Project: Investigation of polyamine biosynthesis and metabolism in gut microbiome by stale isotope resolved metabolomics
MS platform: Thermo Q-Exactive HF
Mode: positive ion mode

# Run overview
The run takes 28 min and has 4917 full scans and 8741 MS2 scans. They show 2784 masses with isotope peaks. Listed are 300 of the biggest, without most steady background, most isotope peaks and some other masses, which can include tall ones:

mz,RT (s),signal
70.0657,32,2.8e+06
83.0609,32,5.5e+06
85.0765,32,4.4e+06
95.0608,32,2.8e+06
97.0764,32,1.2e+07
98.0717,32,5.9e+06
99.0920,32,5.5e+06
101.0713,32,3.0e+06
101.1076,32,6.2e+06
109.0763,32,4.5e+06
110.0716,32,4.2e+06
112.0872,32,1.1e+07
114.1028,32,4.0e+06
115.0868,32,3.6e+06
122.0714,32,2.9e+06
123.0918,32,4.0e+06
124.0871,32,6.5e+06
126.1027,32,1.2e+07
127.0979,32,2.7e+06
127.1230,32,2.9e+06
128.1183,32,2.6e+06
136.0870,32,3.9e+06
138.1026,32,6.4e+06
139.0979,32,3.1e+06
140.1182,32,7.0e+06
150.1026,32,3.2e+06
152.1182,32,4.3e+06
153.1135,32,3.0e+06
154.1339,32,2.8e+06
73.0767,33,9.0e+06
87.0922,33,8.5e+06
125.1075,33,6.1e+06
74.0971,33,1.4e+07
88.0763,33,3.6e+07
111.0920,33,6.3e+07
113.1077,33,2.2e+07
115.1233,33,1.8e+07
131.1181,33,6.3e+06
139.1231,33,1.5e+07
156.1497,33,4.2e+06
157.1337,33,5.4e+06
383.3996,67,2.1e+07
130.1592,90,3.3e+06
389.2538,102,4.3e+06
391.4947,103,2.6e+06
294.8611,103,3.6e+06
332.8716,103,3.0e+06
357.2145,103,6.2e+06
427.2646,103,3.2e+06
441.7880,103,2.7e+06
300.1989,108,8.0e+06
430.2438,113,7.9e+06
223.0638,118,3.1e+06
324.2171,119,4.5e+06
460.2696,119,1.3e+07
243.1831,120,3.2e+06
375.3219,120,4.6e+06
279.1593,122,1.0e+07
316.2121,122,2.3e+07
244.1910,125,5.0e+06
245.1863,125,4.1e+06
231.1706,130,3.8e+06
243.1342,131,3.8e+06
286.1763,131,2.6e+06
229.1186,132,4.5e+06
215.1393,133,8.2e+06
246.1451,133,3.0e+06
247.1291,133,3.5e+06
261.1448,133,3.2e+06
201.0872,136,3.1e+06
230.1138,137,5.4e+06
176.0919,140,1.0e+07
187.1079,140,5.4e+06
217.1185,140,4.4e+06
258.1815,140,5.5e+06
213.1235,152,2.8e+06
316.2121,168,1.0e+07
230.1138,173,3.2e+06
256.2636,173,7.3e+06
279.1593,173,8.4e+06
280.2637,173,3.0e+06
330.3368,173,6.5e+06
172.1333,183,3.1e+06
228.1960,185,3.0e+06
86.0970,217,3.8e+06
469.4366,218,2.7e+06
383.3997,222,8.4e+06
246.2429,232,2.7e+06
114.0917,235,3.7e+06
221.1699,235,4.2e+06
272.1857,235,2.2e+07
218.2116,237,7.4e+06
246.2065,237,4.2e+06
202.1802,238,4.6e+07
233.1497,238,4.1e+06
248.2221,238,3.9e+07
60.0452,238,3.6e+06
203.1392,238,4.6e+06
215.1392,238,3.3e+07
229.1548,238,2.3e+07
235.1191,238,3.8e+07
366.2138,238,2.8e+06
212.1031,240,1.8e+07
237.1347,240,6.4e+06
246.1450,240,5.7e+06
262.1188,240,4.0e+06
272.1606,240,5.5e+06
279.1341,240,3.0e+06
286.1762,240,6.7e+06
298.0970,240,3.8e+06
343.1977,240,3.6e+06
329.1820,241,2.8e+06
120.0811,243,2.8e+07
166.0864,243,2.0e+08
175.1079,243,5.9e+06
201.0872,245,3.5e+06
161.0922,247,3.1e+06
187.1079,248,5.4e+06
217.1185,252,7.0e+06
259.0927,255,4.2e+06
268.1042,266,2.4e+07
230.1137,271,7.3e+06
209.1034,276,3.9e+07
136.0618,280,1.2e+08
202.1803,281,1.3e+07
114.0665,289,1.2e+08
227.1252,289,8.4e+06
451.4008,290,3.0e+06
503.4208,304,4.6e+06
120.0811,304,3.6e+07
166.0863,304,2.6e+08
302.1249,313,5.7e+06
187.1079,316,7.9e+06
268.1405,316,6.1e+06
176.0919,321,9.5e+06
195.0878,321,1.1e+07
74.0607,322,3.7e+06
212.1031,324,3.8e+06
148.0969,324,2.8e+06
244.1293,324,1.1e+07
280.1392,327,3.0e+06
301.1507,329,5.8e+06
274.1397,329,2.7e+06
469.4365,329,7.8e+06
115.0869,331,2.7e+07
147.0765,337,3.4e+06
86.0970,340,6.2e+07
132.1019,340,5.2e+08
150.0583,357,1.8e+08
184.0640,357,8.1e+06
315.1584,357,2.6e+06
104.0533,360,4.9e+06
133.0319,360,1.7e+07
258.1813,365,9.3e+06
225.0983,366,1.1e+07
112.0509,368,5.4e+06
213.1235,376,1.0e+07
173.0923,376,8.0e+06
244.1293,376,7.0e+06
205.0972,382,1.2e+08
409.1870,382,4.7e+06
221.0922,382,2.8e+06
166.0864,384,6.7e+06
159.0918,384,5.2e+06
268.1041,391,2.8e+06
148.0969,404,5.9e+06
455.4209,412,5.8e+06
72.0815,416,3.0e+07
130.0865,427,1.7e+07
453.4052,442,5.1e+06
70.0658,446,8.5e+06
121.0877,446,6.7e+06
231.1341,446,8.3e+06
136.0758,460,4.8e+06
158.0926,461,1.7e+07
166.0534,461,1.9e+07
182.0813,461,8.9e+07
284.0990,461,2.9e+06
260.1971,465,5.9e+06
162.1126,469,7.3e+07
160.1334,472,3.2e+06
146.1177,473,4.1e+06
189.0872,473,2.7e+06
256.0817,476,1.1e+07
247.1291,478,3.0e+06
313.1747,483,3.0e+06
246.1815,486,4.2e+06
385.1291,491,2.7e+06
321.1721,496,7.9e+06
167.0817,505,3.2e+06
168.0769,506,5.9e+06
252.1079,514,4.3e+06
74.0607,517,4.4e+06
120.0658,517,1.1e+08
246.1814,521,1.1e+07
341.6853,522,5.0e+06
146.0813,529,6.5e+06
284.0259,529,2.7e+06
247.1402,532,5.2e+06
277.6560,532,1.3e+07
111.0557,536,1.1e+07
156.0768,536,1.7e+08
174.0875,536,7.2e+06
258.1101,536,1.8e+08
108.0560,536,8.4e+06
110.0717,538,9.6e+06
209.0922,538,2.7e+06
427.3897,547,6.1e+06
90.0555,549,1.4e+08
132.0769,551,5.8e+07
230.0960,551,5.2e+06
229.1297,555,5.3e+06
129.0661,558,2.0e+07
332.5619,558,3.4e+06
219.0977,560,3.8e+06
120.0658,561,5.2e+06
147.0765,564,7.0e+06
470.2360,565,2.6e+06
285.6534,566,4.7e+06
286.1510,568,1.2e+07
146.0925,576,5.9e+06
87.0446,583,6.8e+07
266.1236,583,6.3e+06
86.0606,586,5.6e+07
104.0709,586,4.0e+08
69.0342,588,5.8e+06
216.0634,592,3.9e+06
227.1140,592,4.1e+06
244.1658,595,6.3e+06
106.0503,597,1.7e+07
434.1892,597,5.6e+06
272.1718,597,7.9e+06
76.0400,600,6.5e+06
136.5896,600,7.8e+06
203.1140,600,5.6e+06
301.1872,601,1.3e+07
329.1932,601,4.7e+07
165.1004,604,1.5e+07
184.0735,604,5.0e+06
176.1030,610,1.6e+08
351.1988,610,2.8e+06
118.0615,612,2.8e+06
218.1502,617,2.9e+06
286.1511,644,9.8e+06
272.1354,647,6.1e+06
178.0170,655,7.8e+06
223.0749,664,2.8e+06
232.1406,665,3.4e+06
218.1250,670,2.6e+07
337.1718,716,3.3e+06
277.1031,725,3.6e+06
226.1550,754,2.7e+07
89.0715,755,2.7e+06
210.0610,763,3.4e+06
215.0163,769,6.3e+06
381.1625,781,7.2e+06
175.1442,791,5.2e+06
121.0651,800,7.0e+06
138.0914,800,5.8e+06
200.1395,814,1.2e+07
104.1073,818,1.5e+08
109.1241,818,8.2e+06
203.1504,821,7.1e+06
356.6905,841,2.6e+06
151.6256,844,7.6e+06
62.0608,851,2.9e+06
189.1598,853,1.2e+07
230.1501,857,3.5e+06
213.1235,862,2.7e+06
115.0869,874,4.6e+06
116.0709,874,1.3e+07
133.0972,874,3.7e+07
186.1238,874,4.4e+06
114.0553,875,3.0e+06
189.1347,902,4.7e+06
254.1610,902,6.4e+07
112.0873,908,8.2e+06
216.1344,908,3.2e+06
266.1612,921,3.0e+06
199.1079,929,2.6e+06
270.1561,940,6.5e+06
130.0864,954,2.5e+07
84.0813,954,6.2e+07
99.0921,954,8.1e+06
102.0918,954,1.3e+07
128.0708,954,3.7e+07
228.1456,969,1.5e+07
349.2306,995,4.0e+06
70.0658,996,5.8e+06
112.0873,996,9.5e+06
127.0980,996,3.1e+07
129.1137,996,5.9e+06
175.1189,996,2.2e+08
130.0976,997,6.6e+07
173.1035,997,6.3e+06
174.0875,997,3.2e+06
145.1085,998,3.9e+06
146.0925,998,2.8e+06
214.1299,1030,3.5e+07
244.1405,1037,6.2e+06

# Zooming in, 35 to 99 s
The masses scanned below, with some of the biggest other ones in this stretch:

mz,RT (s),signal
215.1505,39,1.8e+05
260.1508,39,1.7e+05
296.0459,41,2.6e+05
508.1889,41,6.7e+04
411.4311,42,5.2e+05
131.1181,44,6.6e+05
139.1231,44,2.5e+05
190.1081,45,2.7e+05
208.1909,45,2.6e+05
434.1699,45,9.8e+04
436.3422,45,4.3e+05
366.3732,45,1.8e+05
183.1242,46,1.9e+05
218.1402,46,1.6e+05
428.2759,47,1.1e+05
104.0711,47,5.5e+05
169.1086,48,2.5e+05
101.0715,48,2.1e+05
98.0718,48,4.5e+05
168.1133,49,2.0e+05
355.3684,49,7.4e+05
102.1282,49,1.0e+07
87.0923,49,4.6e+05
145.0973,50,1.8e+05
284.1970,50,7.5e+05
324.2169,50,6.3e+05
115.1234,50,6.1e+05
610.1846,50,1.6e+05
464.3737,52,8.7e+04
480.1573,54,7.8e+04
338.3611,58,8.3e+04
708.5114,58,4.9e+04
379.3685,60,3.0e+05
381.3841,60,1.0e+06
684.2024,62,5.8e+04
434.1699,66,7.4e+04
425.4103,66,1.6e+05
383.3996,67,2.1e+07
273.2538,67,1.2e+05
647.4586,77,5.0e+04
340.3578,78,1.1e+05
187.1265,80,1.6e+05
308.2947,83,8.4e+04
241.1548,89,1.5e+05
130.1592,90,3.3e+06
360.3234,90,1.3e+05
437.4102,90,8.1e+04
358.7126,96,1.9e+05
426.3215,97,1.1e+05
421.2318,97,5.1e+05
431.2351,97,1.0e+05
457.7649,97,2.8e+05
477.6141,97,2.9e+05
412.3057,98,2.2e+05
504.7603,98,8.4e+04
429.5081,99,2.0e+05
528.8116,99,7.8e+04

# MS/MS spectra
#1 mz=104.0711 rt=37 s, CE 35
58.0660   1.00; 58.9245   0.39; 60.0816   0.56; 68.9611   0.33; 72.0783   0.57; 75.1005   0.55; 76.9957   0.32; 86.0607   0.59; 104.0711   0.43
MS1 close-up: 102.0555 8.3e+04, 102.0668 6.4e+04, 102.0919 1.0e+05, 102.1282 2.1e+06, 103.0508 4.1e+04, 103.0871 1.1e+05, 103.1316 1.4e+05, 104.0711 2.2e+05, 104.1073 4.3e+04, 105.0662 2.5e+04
Tentative composition C4H10NO2+. Estimated probability 0.75.
Fragment ions: 104.0711 C4H10NO2+ (precursor); 86.0607 C4H8NO+ (loss of H2O); 60.0816 C3H10N+ (loss of CO2); 58.0660 C3H8N+ (loss of CH2O2)

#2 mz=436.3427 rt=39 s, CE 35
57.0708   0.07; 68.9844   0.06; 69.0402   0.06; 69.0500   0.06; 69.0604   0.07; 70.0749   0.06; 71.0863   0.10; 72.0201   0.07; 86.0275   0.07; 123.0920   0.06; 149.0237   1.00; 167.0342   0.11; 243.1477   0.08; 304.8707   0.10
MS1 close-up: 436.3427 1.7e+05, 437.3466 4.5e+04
C26H46NO4+; most likely C26H42O4 as [M+NH4]+. No structure assigned. Estimated probability 0.89. Class: Benzene and substituted derivatives.
Fragment ions: 167.0342 C8H7O4+; 149.0237 C8H5O3+; 71.0863 C5H11+; 57.0708 C4H9+
Candidates for C26H42O4 [M+NH4]+, with the chance of each: Dinonyl phthalate, CCCCCCCCCOC(=O)c1ccccc1C(=O)OCCCCCCCCC: 0.11; Octyl decyl phthalate, CCCCCCCCCCOC(=O)c1ccccc1C(=O)OCCCCCCCC: 0.05; 1-O-heptyl 2-O-undecyl benzene-1,2-dicarboxylate, CCCCCCCCCCCOC(=O)c1ccccc1C(=O)OCCCCCCC: 0.04; bis(2-ethylheptyl) benzene-1,2-dicarboxylate, CCCCCC(CC)COC(=O)c1ccccc1C(=O)OCC(CC)CCCCC: 0.03; something else: 0.77

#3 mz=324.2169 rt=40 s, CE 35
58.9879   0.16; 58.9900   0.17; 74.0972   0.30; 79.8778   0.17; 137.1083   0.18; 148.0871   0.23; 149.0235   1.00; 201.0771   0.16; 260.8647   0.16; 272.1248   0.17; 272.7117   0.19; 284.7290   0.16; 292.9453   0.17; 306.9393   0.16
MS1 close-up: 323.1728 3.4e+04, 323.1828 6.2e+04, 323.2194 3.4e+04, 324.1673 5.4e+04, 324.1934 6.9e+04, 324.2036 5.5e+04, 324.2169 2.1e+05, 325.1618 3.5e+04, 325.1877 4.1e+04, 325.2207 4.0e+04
Tentative composition C18H30NO4+.

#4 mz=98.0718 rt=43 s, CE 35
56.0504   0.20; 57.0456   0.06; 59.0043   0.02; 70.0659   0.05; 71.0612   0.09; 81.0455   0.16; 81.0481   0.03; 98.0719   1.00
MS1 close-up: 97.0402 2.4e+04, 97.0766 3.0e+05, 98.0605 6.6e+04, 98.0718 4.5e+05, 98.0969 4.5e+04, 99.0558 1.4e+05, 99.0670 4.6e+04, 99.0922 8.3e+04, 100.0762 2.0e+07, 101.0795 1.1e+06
C4H8N3+; most likely C4H7N3 as [M+H]+. No structure assigned. Estimated probability 0.95.
Fragment ions: 98.0719 C4H8N3+ (precursor); 81.0455 C4H5N2+ (loss of NH3); 71.0612 C3H7N2+ (loss of HCN); 57.0456 C2H5N2+ (loss of C2H3N); 56.0504 C3H6N+ (loss of CH2N2)
Candidates for C4H7N3 [M+H]+, with the chance of each: 5-methyl-1H-pyrazol-3-amine, Cc1cc(N)n[nH]1: 0.23; something else: 0.77

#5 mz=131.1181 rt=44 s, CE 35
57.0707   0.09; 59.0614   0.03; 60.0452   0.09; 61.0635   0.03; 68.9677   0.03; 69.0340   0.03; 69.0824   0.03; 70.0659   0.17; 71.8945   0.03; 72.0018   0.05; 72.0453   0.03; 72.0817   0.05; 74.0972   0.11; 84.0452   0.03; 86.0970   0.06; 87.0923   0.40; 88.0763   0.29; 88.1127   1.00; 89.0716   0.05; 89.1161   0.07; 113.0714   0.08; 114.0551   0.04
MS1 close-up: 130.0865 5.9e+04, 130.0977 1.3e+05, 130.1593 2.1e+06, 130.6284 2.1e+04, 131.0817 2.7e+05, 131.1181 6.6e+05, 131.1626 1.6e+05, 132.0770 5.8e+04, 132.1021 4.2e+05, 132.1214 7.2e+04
C6H15N2O+; most likely C6H14N2O as [M+H]+. No structure assigned. Estimated probability 0.85.
Fragment ions: 89.0716 C3H9N2O+ (loss of C3H6); 88.1127 C5H14N+ (loss of HNCO); 88.0763 C4H10NO+ (loss of C2H5N); 87.0923 C4H11N2+ (loss of C2H4O); 86.0970 C5H12N+ (loss of CH3NO); 74.0972 C4H12N+ (loss of C2H3NO); 72.0817 C4H10N+ (loss of C2H5NO); 70.0659 C4H8N+ (loss of C2H7NO); 60.0452 C2H6NO+ (loss of C4H9N); 57.0707 C4H9+ (loss of C2H6N2O)

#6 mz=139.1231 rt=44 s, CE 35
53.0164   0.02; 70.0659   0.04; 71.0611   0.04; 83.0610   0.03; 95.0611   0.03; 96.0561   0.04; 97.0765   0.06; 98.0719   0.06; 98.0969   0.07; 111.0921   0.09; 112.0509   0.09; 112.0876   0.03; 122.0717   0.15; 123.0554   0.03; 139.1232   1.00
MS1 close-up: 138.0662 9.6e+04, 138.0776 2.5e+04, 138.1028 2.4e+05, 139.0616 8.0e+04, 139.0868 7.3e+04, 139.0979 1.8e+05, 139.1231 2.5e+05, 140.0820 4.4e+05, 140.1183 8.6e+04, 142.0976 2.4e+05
Tentative composition C8H15N2+. The spectrum may be mixed.

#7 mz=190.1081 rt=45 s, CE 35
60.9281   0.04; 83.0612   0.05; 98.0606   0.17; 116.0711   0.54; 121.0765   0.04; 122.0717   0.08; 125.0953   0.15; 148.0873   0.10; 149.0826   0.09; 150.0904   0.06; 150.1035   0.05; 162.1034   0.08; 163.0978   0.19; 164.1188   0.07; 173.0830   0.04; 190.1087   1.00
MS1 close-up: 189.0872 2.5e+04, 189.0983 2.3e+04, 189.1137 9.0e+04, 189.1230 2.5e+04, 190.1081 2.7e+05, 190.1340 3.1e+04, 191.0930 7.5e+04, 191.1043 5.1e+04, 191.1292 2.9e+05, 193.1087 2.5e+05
Tentative composition C8H16NO4+. A better scan would help confirm this. Estimated probability 0.77.
Fragment ions: 190.1087 C8H16NO4+ (precursor); 163.0978 C7H15O4+ (loss of HCN); 116.0711 C5H10NO2+ (loss of C3H6O2); 98.0606 C5H8NO+ (loss of C3H8O3)

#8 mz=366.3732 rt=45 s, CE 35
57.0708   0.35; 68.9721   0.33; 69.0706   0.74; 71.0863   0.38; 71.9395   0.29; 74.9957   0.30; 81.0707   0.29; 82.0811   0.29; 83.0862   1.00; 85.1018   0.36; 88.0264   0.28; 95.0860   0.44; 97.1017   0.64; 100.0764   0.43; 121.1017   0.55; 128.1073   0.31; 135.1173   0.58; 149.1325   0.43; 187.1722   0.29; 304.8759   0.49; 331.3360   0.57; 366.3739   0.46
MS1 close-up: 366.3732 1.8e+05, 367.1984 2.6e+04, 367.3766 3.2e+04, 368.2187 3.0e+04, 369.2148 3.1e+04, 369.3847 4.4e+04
Tentatively the lipid FA 24:1 amide (C24H47NO, [M+H]+). Estimated probability 0.70.
Fragment ions: 366.3739 C24H48NO+ (precursor); 331.3360 C24H43+ (loss of H2O + NH3); 149.1325 C11H17+; 135.1173 C10H15+; 128.1073 C7H14NO+; 121.1017 C9H13+; 100.0764 C5H10NO+; 97.1017 C7H13+; 95.0860 C7H11+; 85.1018 C6H13+; 83.0862 C6H11+; 81.0707 C6H9+; 71.0863 C5H11+; 69.0706 C5H9+; 57.0708 C4H9+

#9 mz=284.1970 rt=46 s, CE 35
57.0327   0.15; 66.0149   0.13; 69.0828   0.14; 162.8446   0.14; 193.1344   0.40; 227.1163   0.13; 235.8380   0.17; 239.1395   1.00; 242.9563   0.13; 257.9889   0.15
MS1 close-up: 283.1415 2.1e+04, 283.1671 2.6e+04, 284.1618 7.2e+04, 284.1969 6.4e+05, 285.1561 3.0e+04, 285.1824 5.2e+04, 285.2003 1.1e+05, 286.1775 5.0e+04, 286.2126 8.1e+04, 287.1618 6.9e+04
Tentative composition C14H26N3O3+. A better scan would help confirm this. Estimated probability 0.84.
Fragment ions: 239.1395 C12H19N2O3+ (loss of C2H7N); 193.1344 C11H17N2O+ (loss of C3H9NO2)

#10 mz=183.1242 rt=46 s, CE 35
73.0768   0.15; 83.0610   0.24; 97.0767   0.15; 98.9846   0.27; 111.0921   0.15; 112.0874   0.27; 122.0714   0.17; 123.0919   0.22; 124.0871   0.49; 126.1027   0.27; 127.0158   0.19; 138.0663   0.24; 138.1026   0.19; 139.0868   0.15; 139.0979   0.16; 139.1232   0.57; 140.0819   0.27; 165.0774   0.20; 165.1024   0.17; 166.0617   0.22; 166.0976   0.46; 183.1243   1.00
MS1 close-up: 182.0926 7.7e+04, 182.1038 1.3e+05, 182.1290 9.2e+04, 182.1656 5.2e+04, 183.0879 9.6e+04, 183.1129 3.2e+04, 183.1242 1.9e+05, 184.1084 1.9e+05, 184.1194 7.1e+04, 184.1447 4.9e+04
C8H15N4O+; most likely C8H14N4O as [M+H]+. No structure assigned. Estimated probability 0.84.
Fragment ions: 183.1243 C8H15N4O+ (precursor); 166.0976 C8H12N3O+ (loss of NH3); 140.0819 C6H10N3O+ (loss of C2H5N); 139.0979 C6H11N4+ (loss of C2H4O); 139.0868 C7H11N2O+ (loss of CH4N2); 138.1026 C7H12N3+ (loss of CH3NO); 138.0663 C6H8N3O+ (loss of C2H7N); 126.1027 C6H12N3+ (loss of C2H3NO); 124.0871 C6H10N3+ (loss of C2H5NO); 123.0919 C7H11N2+ (loss of CH4N2O); 122.0714 C6H8N3+ (loss of C2H7NO); 112.0874 C5H10N3+ (loss of C3H5NO); 111.0921 C6H11N2+ (loss of C2H4N2O); 97.0767 C5H9N2+ (loss of C3H6N2O); 83.0610 C4H7N2+; 73.0768 C3H9N2+
Candidates for C8H14N4O [M+H]+, with the chance of each: CC(=O)NN(C)CCc1cnc[nH]1 (in silico): 0.11; Carcinine, NCCC(=O)NCCc1c[nH]cn1: 0.09; 3-(1H-imidazol-5-ylmethylamino)butanamide, CC(CC(N)=O)NCc1cnc[nH]1: 0.03; something else: 0.77

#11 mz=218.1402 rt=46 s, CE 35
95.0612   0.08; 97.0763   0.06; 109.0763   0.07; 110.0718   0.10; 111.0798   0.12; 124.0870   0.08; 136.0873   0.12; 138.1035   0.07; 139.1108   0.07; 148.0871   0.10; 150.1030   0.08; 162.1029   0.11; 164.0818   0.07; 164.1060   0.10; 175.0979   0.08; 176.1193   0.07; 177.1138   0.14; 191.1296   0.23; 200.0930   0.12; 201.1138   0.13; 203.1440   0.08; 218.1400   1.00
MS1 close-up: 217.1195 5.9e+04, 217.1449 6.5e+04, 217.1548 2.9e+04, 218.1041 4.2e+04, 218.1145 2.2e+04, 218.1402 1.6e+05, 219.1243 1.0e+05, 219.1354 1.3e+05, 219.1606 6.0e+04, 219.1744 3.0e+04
Tentative composition C11H16N5+. Estimated probability 0.85.
Fragment ions: 218.1400 C11H16N5+ (precursor); 201.1138 C11H13N4+ (loss of NH3); 191.1296 C10H15N4+ (loss of HCN); 176.1193 C10H14N3+ (loss of CH2N2); 175.0979 C9H11N4+ (loss of C2H5N); 164.1060 C8H12N4+•; 162.1029 C9H12N3+ (loss of C2H4N2); 150.1030 C8H12N3+ (loss of C3H4N2); 148.0871 C8H10N3+ (loss of C3H6N2); 138.1035 C7H12N3+ (loss of C4H4N2); 136.0873 C7H10N3+ (loss of C4H6N2); 124.0870 C6H10N3+ (loss of C5H6N2); 110.0718 C5H8N3+; 109.0763 C6H9N2+; 97.0763 C5H9N2+; 95.0612 C5H7N2+

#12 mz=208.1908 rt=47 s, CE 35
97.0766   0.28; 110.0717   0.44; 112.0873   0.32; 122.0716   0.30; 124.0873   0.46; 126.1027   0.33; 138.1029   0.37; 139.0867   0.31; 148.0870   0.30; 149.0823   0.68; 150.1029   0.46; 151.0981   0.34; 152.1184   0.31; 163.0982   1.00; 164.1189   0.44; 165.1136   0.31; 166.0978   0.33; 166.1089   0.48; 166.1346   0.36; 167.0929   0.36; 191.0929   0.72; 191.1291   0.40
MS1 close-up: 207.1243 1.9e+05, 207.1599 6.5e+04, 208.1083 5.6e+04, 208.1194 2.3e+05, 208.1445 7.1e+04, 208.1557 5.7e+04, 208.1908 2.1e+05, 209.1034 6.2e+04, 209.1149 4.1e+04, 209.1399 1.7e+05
Formula: undetermined. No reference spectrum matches. The spectrum may be mixed.

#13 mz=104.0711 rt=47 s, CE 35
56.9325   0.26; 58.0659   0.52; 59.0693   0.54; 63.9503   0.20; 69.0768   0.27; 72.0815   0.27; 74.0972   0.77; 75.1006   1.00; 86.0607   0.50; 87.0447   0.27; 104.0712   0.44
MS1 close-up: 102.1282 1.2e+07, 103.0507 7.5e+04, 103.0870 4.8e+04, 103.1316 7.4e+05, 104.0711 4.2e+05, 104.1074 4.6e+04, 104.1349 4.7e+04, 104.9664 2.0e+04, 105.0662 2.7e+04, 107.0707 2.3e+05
Composition C4H10NO2+; not identified further.

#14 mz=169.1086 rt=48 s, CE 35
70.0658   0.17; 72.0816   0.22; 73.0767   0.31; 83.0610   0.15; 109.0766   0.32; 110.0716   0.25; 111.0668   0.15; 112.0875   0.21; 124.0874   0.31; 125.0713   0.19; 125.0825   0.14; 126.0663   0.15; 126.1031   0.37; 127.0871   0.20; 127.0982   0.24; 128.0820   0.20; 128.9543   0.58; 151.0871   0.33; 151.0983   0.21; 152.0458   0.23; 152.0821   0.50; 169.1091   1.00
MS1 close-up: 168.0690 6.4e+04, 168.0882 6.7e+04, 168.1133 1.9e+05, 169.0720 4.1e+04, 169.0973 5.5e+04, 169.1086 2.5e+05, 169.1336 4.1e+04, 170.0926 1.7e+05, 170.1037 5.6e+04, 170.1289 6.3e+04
Tentative composition C7H13N4O+. Estimated probability 0.90.
Fragment ions: 169.1091 C7H13N4O+ (precursor); 152.0821 C7H10N3O+ (loss of NH3); 151.0983 C7H11N4+ (loss of H2O); 128.0820 C5H10N3O+ (loss of C2H3N); 127.0982 C5H11N4+ (loss of C2H2O); 127.0871 C6H11N2O+ (loss of CH2N2); 126.1031 C6H12N3+ (loss of HNCO); 126.0663 C5H8N3O+ (loss of C2H5N); 125.0825 C5H9N4+ (loss of C2H4O); 125.0713 C6H9N2O+ (loss of CH4N2); 124.0874 C6H10N3+ (loss of CH3NO); 112.0875 C5H10N3+ (loss of C2H3NO); 111.0668 C4H7N4+ (loss of C3H6O); 110.0716 C5H8N3+ (loss of C2H5NO); 109.0766 C6H9N2+ (loss of CH4N2O); 83.0610 C4H7N2+ (loss of C3H6N2O); 73.0767 C3H9N2+ (loss of C4H4N2O); 72.0816 C4H10N+ (loss of C3H3N3O); 70.0658 C4H8N+ (loss of C3H5N3O)

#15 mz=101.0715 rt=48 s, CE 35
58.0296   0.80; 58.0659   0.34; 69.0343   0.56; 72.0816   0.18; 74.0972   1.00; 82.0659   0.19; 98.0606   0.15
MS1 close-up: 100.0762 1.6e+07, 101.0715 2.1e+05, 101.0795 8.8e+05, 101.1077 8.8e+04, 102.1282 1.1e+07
Tentative composition C4H9N2O+. The spectrum may be mixed.

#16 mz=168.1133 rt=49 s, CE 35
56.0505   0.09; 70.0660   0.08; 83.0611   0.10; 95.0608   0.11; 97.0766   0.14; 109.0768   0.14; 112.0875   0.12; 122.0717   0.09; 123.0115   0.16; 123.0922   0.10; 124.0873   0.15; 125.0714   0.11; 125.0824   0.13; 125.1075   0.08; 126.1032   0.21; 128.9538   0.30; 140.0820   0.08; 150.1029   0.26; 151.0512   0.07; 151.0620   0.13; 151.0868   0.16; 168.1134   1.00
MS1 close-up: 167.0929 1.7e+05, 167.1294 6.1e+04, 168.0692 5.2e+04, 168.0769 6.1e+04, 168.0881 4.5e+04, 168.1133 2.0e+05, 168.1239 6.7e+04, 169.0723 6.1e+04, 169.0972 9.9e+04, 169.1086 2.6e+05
C8H14N3O+; most likely C8H13N3O as [M+H]+. No structure assigned. Estimated probability 0.73. The spectrum may be mixed.
Fragment ions: 168.1134 C8H14N3O+ (precursor); 151.0868 C8H11N2O+ (loss of NH3); 150.1029 C8H12N3+ (loss of H2O); 140.0820 C6H10N3O+ (loss of C2H4); 126.1032 C6H12N3+ (loss of C2H2O); 125.1075 C7H13N2+ (loss of HNCO); 125.0714 C6H9N2O+ (loss of C2H5N); 124.0873 C6H10N3+ (loss of C2H4O); 123.0922 C7H11N2+ (loss of CH3NO); 122.0717 C6H8N3+ (loss of C2H6O); 112.0875 C5H10N3+ (loss of C3H4O); 109.0768 C6H9N2+ (loss of C2H5NO); 97.0766 C5H9N2+ (loss of C3H5NO); 95.0608 C5H7N2+ (loss of C3H7NO); 83.0611 C4H7N2+ (loss of C4H7NO); 70.0660 C4H8N+ (loss of C4H6N2O); 56.0505 C3H6N+
Candidates for C8H13N3O [M+H]+, with the chance of each: CC(=O)N(C)CCc1c[nH]cn1 (in silico): 0.15; something else: 0.85

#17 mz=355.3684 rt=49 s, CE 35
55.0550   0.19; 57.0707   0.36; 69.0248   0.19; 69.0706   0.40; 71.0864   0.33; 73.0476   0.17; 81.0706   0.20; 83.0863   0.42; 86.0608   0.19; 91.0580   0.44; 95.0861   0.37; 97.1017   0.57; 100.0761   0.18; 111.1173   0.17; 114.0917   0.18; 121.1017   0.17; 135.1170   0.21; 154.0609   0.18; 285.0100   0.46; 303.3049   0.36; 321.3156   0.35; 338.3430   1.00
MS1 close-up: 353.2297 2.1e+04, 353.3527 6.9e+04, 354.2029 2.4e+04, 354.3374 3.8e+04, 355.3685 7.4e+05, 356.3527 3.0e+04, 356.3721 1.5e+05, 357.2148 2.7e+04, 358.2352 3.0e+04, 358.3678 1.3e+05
C22H47N2O+; most likely C22H43NO as [M+NH4]+. No structure assigned. Estimated probability 0.77.
Fragment ions: 338.3430 C22H44NO+ (loss of NH3); 135.1170 C10H15+; 121.1017 C9H13+; 114.0917 C6H12NO+; 111.1173 C8H15+; 100.0761 C5H10NO+; 97.1017 C7H13+; 95.0861 C7H11+; 86.0608 C4H8NO+; 83.0863 C6H11+; 81.0706 C6H9+; 71.0864 C5H11+; 69.0706 C5H9+; 57.0707 C4H9+; 55.0550 C4H7+

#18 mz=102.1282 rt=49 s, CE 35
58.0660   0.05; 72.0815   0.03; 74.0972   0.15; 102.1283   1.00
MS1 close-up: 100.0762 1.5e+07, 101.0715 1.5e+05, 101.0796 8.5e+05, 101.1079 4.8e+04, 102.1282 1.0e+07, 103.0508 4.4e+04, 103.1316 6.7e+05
Tentatively Triethylamine, CCN(CC)CC (C6H15N, [M+H]+). Estimated probability 0.55. Class: Organonitrogen compounds.
Fragment ions: 102.1283 C6H16N+ (precursor); 74.0972 C4H12N+ (loss of C2H4); 72.0815 C4H10N+ (loss of C2H6); 58.0660 C3H8N+ (loss of C3H8)
Candidates for C6H15N [M+H]+, with the chance of each: Triethylamine, CCN(CC)CC: 0.55; something else: 0.45

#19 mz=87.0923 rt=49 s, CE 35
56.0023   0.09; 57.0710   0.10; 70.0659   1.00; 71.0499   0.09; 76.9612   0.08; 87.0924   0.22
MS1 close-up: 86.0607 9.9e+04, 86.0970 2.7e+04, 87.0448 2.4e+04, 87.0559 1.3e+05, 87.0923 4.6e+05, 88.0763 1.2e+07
Losses from the precursor: NH3 to 70.0659. Low-mass fragments fit 70.0659 C4H8N+. Often a marker: 70.0659 (proline immonium); isomers are possible. Formula: undetermined. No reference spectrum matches.

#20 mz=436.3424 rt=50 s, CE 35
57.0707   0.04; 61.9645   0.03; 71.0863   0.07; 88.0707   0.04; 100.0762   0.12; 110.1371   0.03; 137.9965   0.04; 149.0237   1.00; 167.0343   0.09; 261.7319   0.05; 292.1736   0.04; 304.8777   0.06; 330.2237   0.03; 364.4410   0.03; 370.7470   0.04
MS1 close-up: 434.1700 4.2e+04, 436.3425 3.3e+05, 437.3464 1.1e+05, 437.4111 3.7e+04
C26H46NO4+; most likely C26H42O4 as [M+NH4]+. No structure assigned. Estimated probability 0.89. Class: Benzene and substituted derivatives.
Fragment ions: 167.0343 C8H7O4+; 149.0237 C8H5O3+; 71.0863 C5H11+; 57.0707 C4H9+
Candidates for C26H42O4 [M+NH4]+, with the chance of each: Dinonyl phthalate, CCCCCCCCCOC(=O)c1ccccc1C(=O)OCCCCCCCCC: 0.11; Octyl decyl phthalate, CCCCCCCCCCOC(=O)c1ccccc1C(=O)OCCCCCCCC: 0.05; 1-O-heptyl 2-O-undecyl benzene-1,2-dicarboxylate, CCCCCCCCCCCOC(=O)c1ccccc1C(=O)OCCCCCCC: 0.04; bis(2-ethylheptyl) benzene-1,2-dicarboxylate, CCCCCC(CC)COC(=O)c1ccccc1C(=O)OCC(CC)CCCCC: 0.03; something else: 0.77

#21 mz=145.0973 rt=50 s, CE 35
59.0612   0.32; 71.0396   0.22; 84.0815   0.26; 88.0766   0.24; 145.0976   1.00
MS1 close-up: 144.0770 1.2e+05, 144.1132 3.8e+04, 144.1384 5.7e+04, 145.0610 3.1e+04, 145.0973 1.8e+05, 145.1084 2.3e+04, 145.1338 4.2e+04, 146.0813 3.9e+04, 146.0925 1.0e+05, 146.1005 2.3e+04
Composition C6H13N2O2+; not identified further. Estimated probability 0.98.
Fragment ions: 145.0976 C6H13N2O2+ (precursor); 88.0766 C4H10NO+ (loss of C2H3NO); 84.0815 C5H10N+ (loss of CH3NO2); 59.0612 C2H7N2+ (loss of C4H6O2)
Candidates for C6H12N2O2 [M+H]+, with the chance of each: 4-Amino-1-piperidinecarboxylic acid, NC1CCN(C(=O)O)CC1: 0.14; something else: 0.86

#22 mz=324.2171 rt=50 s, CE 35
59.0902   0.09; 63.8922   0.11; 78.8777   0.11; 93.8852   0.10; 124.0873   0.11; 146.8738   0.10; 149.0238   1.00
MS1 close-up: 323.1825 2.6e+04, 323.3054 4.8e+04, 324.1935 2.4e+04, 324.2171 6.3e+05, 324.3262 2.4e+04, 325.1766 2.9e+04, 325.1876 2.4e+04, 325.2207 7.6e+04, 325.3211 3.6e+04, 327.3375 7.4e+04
Composition C18H30NO4+; not identified further. Estimated probability 0.93. Class: Benzene and substituted derivatives.
Fragment ions: 149.0238 C8H5O3+

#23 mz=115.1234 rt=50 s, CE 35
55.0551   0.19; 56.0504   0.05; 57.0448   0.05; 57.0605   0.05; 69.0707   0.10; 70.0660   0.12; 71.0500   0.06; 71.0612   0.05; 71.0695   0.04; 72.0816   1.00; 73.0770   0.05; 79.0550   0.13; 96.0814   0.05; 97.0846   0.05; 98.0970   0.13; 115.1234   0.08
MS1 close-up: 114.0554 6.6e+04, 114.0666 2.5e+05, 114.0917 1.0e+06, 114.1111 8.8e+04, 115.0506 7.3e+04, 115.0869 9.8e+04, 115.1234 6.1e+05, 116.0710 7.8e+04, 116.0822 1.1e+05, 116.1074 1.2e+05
C6H15N2+; most likely C6H14N2 as [M+H]+. No structure assigned. Estimated probability 0.86.
Fragment ions: 115.1234 C6H15N2+ (precursor); 98.0970 C6H12N+ (loss of NH3); 73.0770 C3H9N2+ (loss of C3H6); 72.0816 C4H10N+ (loss of C2H5N); 71.0612 C3H7N2+ (loss of C3H8); 70.0660 C4H8N+ (loss of C2H7N); 69.0707 C5H9+ (loss of CH6N2); 57.0448 C2H5N2+ (loss of C4H10); 56.0504 C3H6N+ (loss of C3H9N); 55.0551 C4H7+ (loss of C2H8N2)

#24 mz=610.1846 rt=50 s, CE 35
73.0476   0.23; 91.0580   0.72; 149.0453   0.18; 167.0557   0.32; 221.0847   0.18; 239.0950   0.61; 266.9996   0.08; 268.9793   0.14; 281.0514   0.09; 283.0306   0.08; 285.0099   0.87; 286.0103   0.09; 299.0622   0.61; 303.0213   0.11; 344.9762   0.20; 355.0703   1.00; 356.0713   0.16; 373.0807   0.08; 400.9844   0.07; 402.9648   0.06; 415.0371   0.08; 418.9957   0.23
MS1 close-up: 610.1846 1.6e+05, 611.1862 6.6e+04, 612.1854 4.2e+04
Likely siloxane background ion. Estimated probability 0.95.

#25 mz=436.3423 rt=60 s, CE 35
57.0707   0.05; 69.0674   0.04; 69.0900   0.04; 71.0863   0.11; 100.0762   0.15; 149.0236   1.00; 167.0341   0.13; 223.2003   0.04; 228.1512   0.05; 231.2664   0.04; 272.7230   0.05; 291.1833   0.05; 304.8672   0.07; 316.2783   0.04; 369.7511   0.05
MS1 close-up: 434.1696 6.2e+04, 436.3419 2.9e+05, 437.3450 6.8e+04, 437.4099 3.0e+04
C26H46NO4+; most likely C26H42O4 as [M+NH4]+. No structure assigned. Estimated probability 0.89. Class: Benzene and substituted derivatives.
Fragment ions: 167.0341 C8H7O4+; 149.0236 C8H5O3+; 71.0863 C5H11+; 57.0707 C4H9+
Candidates for C26H42O4 [M+NH4]+, with the chance of each: Dinonyl phthalate, CCCCCCCCCOC(=O)c1ccccc1C(=O)OCCCCCCCCC: 0.11; Octyl decyl phthalate, CCCCCCCCCCOC(=O)c1ccccc1C(=O)OCCCCCCCC: 0.05; 1-O-heptyl 2-O-undecyl benzene-1,2-dicarboxylate, CCCCCCCCCCCOC(=O)c1ccccc1C(=O)OCCCCCCC: 0.04; bis(2-ethylheptyl) benzene-1,2-dicarboxylate, CCCCCC(CC)COC(=O)c1ccccc1C(=O)OCC(CC)CCCCC: 0.03; something else: 0.77

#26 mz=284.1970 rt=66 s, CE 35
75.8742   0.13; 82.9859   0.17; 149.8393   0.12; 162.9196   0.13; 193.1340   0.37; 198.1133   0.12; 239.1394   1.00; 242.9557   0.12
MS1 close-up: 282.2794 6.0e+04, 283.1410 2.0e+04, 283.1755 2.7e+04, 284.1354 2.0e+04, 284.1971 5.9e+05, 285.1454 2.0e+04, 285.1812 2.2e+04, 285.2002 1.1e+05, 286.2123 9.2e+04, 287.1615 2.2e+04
Tentative composition C14H26N3O3+. A better scan would help confirm this. Estimated probability 0.84.
Fragment ions: 239.1394 C12H19N2O3+ (loss of C2H7N); 198.1133 C10H16NO3+ (loss of C4H10N2); 193.1340 C11H17N2O+ (loss of C3H9NO2)

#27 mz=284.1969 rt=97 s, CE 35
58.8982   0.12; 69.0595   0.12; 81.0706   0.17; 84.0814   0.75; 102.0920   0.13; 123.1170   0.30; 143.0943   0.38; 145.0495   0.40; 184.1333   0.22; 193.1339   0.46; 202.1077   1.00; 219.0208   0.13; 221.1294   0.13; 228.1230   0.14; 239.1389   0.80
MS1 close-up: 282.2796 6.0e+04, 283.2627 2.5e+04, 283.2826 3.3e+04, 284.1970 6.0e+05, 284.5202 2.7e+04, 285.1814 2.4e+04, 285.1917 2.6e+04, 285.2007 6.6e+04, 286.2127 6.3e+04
Losses from the precursor: C2H7N to 239.1389, C3H9NO2 to 193.1339. Low-mass fragments fit 123.1170 C9H15+, 102.0920 C5H12NO+, 84.0814 C5H10N+, 81.0706 C6H9+. Often a marker: 84.0814 (lysine or pipecolate immonium); isomers are possible. Formula: undetermined. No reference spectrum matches.

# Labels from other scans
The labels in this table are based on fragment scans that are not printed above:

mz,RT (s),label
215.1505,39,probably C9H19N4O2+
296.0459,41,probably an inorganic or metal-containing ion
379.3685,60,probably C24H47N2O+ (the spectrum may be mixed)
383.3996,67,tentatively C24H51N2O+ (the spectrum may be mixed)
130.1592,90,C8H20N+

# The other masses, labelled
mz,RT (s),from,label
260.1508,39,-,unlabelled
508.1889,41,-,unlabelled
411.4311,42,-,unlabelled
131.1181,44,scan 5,probably C6H14N2O [M+H]+
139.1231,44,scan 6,tentatively C8H15N2+ (the spectrum may be mixed)
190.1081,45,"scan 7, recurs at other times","tentatively C8H16NO4+ (perhaps background, or a peak's tail)"
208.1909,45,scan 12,unlabelled
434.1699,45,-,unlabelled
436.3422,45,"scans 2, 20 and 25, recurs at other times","probably C26H42O4 [M+NH4]+ (perhaps background, or a peak's tail)"
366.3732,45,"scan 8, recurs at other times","tentatively FA 24:1 amide, C24H47NO [M+H]+, usually a lab contaminant (perhaps background, or a peak's tail)"
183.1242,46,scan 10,probably C8H14N4O [M+H]+
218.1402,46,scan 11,tentatively C11H16N5+
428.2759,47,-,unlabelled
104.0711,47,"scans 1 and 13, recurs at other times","tentatively C4H10NO2+ (perhaps background, or a peak's tail)"
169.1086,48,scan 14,tentatively C7H13N4O+
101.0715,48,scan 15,tentatively C4H9N2O+ (the spectrum may be mixed)
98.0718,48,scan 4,probably C4H7N3 [M+H]+
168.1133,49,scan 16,probably C8H13N3O [M+H]+ (the spectrum may be mixed)
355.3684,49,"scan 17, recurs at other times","probably C22H43NO [M+NH4]+ (perhaps background, or a peak's tail)"
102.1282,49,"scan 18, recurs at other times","tentatively Triethylamine, C6H15N [M+H]+, usually a lab contaminant (perhaps background, or a peak's tail)"
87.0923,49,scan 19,unlabelled
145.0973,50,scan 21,C6H13N2O2+
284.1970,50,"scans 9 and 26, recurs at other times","tentatively C14H26N3O3+ (perhaps background, or a peak's tail)"
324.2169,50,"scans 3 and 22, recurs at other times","tentatively C18H30NO4+ (perhaps background, or a peak's tail)"
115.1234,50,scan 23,probably C6H14N2 [M+H]+
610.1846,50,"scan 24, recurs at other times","probably a siloxane background ion (perhaps background, or a peak's tail)"
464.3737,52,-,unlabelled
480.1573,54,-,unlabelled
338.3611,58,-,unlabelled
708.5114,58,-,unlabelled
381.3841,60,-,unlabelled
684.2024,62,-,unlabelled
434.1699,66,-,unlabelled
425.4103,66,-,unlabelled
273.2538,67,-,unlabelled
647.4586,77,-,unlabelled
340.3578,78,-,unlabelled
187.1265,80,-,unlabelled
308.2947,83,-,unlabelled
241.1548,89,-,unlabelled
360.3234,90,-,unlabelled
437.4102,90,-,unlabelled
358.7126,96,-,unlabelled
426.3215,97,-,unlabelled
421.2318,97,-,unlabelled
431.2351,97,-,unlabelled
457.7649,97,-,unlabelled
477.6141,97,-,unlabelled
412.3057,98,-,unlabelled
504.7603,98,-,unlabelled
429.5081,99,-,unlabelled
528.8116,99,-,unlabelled